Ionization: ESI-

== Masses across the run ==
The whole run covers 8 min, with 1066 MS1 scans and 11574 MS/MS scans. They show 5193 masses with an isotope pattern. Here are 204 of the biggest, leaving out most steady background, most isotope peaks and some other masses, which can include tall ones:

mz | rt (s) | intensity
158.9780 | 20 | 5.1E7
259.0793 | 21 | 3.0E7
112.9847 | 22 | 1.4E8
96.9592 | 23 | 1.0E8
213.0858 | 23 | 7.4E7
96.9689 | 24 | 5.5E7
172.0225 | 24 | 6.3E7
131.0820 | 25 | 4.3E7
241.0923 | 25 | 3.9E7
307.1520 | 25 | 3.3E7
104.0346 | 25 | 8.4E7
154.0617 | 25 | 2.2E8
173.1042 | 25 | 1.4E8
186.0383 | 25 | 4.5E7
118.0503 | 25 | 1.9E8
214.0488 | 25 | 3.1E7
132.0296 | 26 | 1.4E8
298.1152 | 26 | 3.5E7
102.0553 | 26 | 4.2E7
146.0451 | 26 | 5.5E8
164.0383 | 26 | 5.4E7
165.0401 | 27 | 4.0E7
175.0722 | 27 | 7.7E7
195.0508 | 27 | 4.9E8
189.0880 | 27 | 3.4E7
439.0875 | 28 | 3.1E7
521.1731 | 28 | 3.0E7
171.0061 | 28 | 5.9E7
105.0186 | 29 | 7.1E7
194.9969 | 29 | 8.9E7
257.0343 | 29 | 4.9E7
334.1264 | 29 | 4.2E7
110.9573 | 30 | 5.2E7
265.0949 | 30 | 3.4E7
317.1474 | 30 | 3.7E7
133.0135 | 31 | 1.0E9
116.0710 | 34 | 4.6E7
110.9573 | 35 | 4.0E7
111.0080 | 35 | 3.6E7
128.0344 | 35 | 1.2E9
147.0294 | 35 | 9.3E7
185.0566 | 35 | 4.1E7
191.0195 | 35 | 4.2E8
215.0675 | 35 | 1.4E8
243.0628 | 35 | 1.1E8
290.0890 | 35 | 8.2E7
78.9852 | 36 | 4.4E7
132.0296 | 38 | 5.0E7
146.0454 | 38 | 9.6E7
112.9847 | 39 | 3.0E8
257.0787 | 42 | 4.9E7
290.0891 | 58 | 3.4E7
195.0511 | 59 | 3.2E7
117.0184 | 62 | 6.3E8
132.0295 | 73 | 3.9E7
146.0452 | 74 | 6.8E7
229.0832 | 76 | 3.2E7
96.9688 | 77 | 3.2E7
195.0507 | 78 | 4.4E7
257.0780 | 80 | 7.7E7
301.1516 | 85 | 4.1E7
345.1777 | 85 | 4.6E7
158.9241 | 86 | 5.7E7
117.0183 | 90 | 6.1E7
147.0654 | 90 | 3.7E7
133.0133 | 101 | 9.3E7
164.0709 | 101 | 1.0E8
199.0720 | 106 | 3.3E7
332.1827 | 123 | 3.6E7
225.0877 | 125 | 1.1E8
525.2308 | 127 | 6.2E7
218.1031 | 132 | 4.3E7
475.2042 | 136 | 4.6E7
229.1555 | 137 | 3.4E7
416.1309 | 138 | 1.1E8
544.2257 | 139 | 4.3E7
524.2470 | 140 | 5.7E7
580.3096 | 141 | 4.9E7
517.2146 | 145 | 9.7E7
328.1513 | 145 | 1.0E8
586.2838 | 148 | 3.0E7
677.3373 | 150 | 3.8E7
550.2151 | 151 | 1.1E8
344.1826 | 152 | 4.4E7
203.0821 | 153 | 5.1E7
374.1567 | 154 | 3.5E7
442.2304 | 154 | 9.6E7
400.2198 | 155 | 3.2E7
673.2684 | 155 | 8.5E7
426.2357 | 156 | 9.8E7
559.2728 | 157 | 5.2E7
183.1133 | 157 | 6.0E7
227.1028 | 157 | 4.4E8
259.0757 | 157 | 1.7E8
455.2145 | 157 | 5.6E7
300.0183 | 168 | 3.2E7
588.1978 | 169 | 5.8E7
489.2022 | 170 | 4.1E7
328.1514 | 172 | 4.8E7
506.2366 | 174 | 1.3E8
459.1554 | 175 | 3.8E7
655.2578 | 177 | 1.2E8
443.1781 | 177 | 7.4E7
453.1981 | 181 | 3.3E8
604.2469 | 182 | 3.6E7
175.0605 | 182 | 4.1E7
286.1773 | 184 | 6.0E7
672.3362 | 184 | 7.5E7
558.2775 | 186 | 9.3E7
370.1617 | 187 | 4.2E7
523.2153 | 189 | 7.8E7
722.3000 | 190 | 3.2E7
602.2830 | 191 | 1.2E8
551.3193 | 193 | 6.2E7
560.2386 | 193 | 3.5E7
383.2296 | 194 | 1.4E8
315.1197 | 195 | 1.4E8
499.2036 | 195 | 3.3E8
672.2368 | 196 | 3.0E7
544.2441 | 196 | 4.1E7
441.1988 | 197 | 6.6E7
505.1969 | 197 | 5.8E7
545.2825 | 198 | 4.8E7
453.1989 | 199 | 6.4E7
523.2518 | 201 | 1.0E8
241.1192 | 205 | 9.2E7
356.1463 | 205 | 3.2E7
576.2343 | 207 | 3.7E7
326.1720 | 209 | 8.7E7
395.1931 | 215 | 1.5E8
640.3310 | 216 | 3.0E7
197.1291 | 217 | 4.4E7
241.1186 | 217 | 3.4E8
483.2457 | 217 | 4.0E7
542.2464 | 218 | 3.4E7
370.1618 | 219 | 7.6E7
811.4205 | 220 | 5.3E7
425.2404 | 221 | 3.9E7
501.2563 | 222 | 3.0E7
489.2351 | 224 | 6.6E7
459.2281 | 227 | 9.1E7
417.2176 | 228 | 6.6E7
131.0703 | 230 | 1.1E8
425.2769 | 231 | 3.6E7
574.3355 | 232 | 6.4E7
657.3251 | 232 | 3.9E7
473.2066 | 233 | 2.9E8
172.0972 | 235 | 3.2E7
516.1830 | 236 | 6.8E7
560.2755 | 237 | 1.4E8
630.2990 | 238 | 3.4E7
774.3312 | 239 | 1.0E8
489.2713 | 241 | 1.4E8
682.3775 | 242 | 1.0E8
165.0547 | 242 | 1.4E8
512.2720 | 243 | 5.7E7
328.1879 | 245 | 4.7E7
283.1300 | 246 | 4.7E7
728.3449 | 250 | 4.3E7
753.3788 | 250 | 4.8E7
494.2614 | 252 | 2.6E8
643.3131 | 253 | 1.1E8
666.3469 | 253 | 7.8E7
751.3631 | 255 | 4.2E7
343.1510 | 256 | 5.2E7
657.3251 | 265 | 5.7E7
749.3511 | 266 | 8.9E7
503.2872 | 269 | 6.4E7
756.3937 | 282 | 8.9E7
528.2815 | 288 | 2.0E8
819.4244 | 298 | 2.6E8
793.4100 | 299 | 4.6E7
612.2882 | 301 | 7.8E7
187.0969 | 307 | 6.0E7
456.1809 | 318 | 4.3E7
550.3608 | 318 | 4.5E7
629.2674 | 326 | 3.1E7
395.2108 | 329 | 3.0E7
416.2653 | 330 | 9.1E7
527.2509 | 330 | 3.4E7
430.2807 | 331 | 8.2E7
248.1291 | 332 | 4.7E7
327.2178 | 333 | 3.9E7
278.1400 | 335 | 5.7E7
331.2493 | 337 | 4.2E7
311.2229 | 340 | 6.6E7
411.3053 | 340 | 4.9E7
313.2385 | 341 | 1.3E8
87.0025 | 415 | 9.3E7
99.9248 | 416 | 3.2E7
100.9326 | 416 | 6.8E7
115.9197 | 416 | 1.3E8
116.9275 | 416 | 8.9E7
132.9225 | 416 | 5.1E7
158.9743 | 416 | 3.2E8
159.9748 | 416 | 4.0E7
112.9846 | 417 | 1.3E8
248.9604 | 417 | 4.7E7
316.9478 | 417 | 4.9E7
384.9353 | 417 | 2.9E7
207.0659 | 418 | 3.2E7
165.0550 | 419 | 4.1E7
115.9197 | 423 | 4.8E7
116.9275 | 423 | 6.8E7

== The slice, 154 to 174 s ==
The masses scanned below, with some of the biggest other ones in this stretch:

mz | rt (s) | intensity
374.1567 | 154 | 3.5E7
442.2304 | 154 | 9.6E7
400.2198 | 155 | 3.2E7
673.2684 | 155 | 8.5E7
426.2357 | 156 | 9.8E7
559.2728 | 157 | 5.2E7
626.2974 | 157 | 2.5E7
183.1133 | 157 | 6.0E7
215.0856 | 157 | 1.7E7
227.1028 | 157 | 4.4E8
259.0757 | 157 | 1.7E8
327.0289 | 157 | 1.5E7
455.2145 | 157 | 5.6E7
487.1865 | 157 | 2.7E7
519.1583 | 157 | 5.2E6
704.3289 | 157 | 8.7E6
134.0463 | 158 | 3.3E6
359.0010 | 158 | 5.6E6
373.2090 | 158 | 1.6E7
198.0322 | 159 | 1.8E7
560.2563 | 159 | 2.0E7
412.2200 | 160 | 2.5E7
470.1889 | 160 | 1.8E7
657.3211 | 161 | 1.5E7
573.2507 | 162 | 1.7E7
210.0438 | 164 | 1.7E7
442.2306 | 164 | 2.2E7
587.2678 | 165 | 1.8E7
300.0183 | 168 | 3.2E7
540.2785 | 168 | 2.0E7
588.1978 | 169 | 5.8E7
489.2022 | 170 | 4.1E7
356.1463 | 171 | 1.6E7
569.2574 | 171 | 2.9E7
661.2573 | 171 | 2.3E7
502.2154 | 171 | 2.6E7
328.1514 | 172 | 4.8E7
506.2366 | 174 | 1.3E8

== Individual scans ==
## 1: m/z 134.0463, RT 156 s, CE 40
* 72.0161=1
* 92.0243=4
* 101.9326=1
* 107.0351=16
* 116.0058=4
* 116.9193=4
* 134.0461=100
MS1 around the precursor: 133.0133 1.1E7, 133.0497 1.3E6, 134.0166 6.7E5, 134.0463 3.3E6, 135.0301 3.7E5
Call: Losses from the precursor: HCN to 107.0351. Formula candidates: C4H8NO4-, score 0.21.

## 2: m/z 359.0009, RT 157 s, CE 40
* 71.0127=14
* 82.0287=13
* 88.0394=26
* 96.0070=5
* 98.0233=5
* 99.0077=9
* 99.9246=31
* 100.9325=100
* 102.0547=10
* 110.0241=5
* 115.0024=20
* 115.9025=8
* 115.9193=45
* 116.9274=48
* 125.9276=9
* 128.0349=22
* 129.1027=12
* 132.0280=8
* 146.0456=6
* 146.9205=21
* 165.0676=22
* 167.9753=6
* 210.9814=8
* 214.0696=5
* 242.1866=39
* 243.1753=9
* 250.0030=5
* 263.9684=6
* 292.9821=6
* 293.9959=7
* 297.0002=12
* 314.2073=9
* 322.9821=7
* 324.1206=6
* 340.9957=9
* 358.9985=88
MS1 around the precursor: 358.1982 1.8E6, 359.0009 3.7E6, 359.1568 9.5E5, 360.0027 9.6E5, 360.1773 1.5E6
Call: Low-mass fragments fit 115.0024 C4H3O4-, 110.0241 C5H4NO2-, 102.0547 C4H8NO2-, 99.0077 C4H3O3-, 88.0394 C3H6NO2-, 71.0127 C3H3O2-.

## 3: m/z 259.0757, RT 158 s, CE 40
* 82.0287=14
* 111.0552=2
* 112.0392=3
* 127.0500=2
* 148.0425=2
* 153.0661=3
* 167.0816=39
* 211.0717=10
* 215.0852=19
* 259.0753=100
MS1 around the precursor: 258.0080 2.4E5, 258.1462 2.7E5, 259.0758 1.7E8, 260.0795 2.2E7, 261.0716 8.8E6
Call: The ion is C10H15N2O4S-. Confidence 1.00.
Assigned peaks: 82.0287 C4H4NO- loss of C6H11NO3S; 111.0552 C5H7N2O- loss of C5H8O3S; 112.0392 C5H6NO2- loss of C5H9NO2S; 127.0500 C5H7N2O2- loss of C5H8O2S; 148.0425 C5H10NO2S- loss of C5H5NO2; 153.0661 C7H9N2O2- loss of C3H6O2S; 167.0816 C8H11N2O2- loss of C2H4O2S; 211.0717 C9H11N2O4- loss of CH4S; 215.0852 C9H15N2O2S- loss of CO2; 259.0753 C10H15N2O4S- (precursor)

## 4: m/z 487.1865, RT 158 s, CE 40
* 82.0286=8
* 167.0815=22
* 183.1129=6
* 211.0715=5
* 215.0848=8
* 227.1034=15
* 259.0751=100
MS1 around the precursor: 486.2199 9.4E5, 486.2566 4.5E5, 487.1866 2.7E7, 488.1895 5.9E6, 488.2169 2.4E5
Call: Formula candidates: C28H27N2O6-, score 0.21; C20H31N4O8S-, score 0.21.

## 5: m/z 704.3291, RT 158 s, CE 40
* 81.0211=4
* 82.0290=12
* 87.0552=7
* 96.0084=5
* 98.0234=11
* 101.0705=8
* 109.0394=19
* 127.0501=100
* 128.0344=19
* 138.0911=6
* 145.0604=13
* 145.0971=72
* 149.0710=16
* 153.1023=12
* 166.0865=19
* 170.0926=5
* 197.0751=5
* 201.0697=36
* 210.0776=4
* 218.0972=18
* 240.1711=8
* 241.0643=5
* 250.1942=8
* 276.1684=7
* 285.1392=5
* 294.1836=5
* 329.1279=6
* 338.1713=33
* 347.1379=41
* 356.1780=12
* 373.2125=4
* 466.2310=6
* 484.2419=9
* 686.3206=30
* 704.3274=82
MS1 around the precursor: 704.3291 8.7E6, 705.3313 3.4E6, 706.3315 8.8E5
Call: Formula candidates: C39H47FN3O8-, score 0.89. Top candidate: [M-H]- of C39H48FN3O8. Assuming C39H47FN3O8-: assigned product ions: 686.3206 C39H45FN3O7-, 250.1942 C16H25FN-, 210.0776 C7H13FNO5-, 145.0971 C6H13N2O2-, 145.0604 C5H9N2O3-, 109.0394 C5H5N2O-, 101.0705 C4H9N2O-, 98.0234 C4H4NO2-, 87.0552 C3H7N2O-.

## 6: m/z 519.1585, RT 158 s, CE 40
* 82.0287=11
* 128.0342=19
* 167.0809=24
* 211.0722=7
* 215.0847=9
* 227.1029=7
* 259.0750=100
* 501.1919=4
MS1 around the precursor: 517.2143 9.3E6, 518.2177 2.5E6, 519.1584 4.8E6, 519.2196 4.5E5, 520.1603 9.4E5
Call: The ion is C20H31N4O8S2-. This ion alone may not settle the call. Confidence 0.96.
Assigned peaks: 82.0287 C4H4NO-; 128.0342 C5H6NO3-; 167.0809 C8H11N2O2-; 227.1029 C10H15N2O4-

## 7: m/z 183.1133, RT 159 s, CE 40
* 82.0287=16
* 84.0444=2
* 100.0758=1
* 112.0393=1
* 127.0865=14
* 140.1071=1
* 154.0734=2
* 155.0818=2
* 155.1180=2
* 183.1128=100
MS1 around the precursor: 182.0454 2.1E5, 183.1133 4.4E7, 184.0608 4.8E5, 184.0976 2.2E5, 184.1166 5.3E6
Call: The ion is C9H15N2O2-. May be an in-source fragment. Confidence 1.00.
Assigned peaks: 82.0287 C4H4NO- loss of C5H11NO; 84.0444 C4H6NO- loss of C5H9NO; 100.0758 C5H10NO- loss of C4H5NO; 112.0393 C5H6NO2- loss of C4H9N; 127.0865 C6H11N2O- loss of C3H4O; 140.1071 C8H14NO- loss of HNCO; 155.0818 C7H11N2O2- loss of C2H4; 155.1180 C8H15N2O- loss of CO; 183.1128 C9H15N2O2- (precursor)

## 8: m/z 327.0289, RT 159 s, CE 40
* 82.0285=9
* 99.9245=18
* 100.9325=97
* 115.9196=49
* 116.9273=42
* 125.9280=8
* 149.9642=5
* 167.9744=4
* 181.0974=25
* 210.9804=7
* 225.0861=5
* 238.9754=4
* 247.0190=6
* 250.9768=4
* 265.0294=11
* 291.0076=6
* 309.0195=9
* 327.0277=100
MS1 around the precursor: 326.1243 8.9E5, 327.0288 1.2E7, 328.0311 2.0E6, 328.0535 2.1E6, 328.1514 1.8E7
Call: Likely inorganic or metal-containing ion. Confidence 0.80.

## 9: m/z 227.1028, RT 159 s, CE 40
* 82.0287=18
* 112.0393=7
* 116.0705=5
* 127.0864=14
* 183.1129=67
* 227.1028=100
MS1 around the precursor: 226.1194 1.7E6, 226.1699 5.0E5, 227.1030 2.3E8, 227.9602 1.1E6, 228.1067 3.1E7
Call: The ion is C10H15N2O4-. May be an in-source fragment. Confidence 1.00.
Assigned peaks: 82.0287 C4H4NO- loss of C6H11NO3; 112.0393 C5H6NO2- loss of C5H9NO2; 116.0705 C5H10NO2- loss of C5H5NO2; 127.0864 C6H11N2O- loss of C4H4O3; 183.1129 C9H15N2O2- loss of CO2; 227.1028 C10H15N2O4- (precursor)

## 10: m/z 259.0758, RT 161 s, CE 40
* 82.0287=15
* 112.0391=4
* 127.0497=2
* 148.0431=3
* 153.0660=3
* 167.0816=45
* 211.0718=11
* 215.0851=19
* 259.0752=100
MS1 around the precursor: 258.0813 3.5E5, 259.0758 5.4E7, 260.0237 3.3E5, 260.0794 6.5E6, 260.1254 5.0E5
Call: The ion is C10H15N2O4S-. Confidence 1.00. Class: Carboxylic acids and derivatives.
Assigned peaks: 82.0287 C4H4NO- loss of C6H11NO3S; 112.0391 C5H6NO2- loss of C5H9NO2S; 127.0497 C5H7N2O2- loss of C5H8O2S; 148.0431 C5H10NO2S- loss of C5H5NO2; 153.0660 C7H9N2O2- loss of C3H6O2S; 167.0816 C8H11N2O2- loss of C2H4O2S; 211.0718 C9H11N2O4- loss of CH4S; 215.0851 C9H15N2O2S- loss of CO2; 259.0752 C10H15N2O4S- (precursor)

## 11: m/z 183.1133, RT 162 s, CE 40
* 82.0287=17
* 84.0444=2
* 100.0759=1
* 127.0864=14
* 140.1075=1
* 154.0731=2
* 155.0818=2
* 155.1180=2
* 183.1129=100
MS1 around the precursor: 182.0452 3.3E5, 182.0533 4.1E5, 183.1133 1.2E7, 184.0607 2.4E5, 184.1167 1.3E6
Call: Elutes with scan 9, which has this ion among its fragments, so it may be a piece broken off in the ion source. Without that clue: The ion is C9H15N2O2-. Confidence 1.00. Class: Carboxylic acids and derivatives. May be an in-source fragment.
Assigned peaks: 82.0287 C4H4NO- loss of C5H11NO; 84.0444 C4H6NO- loss of C5H9NO; 100.0759 C5H10NO- loss of C4H5NO; 127.0864 C6H11N2O- loss of C3H4O; 140.1075 C8H14NO- loss of HNCO; 155.0818 C7H11N2O2- loss of C2H4; 155.1180 C8H15N2O- loss of CO; 183.1129 C9H15N2O2- (precursor)

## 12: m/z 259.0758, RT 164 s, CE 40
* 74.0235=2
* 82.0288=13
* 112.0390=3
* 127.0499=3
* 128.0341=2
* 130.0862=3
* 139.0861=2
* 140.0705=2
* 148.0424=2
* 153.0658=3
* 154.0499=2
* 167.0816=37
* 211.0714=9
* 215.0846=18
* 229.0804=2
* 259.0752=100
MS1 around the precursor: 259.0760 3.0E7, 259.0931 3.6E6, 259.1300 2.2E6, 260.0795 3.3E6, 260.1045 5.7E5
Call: The ion is C10H15N2O4S-. Confidence 1.00.
Assigned peaks: 74.0235 C2H4NO2- loss of C8H11NO2S; 82.0288 C4H4NO- loss of C6H11NO3S; 112.0390 C5H6NO2- loss of C5H9NO2S; 127.0499 C5H7N2O2- loss of C5H8O2S; 128.0341 C5H6NO3- loss of C5H9NOS; 130.0862 C6H12NO2- loss of C4H3NO2S; 139.0861 C7H11N2O- loss of C3H4O3S; 140.0705 C7H10NO2- loss of C3H5NO2S; 148.0424 C5H10NO2S- loss of C5H5NO2; 153.0658 C7H9N2O2- loss of C3H6O2S; 154.0499 C7H8NO3- loss of C3H7NOS; 167.0816 C8H11N2O2- loss of C2H4O2S; 211.0714 C9H11N2O4- loss of CH4S; 215.0846 C9H15N2O2S- loss of CO2; 259.0752 C10H15N2O4S- (precursor)

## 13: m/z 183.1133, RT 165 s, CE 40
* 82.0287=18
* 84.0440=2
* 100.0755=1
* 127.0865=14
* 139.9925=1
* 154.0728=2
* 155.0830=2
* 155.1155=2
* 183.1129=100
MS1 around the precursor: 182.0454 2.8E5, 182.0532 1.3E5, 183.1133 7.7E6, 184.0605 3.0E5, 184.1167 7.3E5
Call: Elutes with scan 9, whose fragments include this mass, so it may be a piece formed before the scan. Going by this scan only: The ion is C9H15N2O2-. Confidence 1.00. Class: Carboxylic acids and derivatives. May be an in-source fragment.
Assigned peaks: 82.0287 C4H4NO- loss of C5H11NO; 84.0440 C4H6NO- loss of C5H9NO; 100.0755 C5H10NO- loss of C4H5NO; 127.0865 C6H11N2O- loss of C3H4O; 183.1129 C9H15N2O2- (precursor)

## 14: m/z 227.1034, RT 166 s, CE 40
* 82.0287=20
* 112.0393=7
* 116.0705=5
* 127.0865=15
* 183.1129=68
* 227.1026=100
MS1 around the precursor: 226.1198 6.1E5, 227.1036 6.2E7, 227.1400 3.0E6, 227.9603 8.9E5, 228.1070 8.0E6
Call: Likely Pyroglutamylvaline, CC(C)C(NC(=O)C1CCC(=O)N1)C(=O)O or a close isomer (C10H16N2O4, [M-H]-). Confidence 0.85.
Assigned peaks: 82.0287 C4H4NO- loss of C6H11NO3; 112.0393 C5H6NO2- loss of C5H9NO2; 116.0705 C5H10NO2- loss of C5H5NO2; 127.0865 C6H11N2O- loss of C4H4O3; 183.1129 C9H15N2O2- loss of CO2; 227.1026 C10H15N2O4- (precursor)

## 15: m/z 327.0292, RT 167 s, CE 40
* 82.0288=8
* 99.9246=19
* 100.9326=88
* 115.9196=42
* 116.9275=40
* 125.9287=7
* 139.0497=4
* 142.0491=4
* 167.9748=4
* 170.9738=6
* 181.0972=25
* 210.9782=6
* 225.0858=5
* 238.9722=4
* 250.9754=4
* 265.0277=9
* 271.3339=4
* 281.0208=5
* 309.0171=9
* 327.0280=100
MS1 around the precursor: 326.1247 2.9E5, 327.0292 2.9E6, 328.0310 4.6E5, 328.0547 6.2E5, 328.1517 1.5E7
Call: Likely inorganic or metal-containing ion. Confidence 0.80.

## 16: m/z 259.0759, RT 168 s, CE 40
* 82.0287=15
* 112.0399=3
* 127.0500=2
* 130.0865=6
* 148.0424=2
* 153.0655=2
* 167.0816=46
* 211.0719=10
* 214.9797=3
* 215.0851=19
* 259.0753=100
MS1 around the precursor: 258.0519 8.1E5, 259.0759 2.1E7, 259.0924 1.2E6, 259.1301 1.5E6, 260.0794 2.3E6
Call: The ion is C10H15N2O4S-. Confidence 1.00.
Assigned peaks: 82.0287 C4H4NO- loss of C6H11NO3S; 112.0399 C5H6NO2- loss of C5H9NO2S; 127.0500 C5H7N2O2- loss of C5H8O2S; 130.0865 C6H12NO2- loss of C4H3NO2S; 148.0424 C5H10NO2S- loss of C5H5NO2; 153.0655 C7H9N2O2- loss of C3H6O2S; 167.0816 C8H11N2O2- loss of C2H4O2S; 211.0719 C9H11N2O4- loss of CH4S; 215.0851 C9H15N2O2S- loss of CO2; 259.0753 C10H15N2O4S- (precursor)

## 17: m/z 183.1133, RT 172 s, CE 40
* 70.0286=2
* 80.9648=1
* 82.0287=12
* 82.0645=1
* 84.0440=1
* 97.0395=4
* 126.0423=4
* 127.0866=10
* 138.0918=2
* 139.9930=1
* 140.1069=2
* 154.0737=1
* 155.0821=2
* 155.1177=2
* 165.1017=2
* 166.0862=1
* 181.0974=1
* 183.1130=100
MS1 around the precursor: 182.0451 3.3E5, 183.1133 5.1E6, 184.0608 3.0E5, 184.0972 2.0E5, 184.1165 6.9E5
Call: Elutes with scan 14, which has this ion among its fragments, so it may be a piece formed before the scan. Without that clue: The ion is C9H15N2O2-. May be an in-source fragment. Confidence 1.00.
Assigned peaks: 70.0286 C3H4NO- loss of C6H11NO; 82.0287 C4H4NO- loss of C5H11NO; 82.0645 C5H8N- loss of C4H7NO2; 84.0440 C4H6NO- loss of C5H9NO; 97.0395 C4H5N2O- loss of C5H10O; 127.0866 C6H11N2O- loss of C3H4O; 138.0918 C8H12NO- loss of CH3NO; 140.1069 C8H14NO- loss of HNCO; 155.0821 C7H11N2O2- loss of C2H4; 155.1177 C8H15N2O- loss of CO; 165.1017 C9H13N2O- loss of H2O; 166.0862 C9H12NO2- loss of NH3; 183.1130 C9H15N2O2- (precursor)

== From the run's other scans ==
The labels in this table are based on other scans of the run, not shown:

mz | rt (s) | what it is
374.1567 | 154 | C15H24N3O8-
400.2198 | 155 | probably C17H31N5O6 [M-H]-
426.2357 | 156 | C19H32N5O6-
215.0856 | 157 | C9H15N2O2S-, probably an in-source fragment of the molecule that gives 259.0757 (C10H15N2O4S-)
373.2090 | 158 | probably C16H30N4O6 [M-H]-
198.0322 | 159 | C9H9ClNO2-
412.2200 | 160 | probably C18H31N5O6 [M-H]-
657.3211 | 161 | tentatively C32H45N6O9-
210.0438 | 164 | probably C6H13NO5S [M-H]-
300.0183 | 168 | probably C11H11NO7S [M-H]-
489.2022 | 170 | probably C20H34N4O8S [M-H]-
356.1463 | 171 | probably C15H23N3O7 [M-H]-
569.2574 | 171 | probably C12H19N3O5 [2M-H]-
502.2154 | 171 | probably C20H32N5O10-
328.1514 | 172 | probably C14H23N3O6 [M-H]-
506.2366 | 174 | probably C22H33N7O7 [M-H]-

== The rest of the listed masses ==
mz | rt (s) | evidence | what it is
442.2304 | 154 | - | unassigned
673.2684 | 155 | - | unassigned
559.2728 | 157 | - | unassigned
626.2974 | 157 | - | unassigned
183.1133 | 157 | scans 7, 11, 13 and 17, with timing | C9H15N2O2-, probably an in-source fragment of the molecule that gives 227.1028 (likely Pyroglutamylvaline or an isomer)
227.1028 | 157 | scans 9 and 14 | likely Pyroglutamylvaline or an isomer, C10H16N2O4 [M-H]-
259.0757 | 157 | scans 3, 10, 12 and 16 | C10H15N2O4S-
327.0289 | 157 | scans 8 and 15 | probably an inorganic or metal-containing ion
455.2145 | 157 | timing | probably [2M-H]- of the molecule that gives 227.1028 (likely Pyroglutamylvaline or an isomer)
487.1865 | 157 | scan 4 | unassigned
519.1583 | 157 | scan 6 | probably C20H31N4O8S2-
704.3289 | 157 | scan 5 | unassigned
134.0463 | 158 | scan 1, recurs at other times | unassigned (perhaps background, or a peak's tail)
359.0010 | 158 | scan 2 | unassigned
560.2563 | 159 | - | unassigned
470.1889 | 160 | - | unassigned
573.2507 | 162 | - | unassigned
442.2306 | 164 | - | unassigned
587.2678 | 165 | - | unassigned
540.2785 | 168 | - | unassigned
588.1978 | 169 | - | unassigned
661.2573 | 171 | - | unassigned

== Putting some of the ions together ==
- At 157 s, 3 masses probably come from one molecule, likely Pyroglutamylvaline or an isomer (C10H16N2O4): 227.1028 [M-H]-, 455.2145 [2M-H]- and 183.1133 fragment.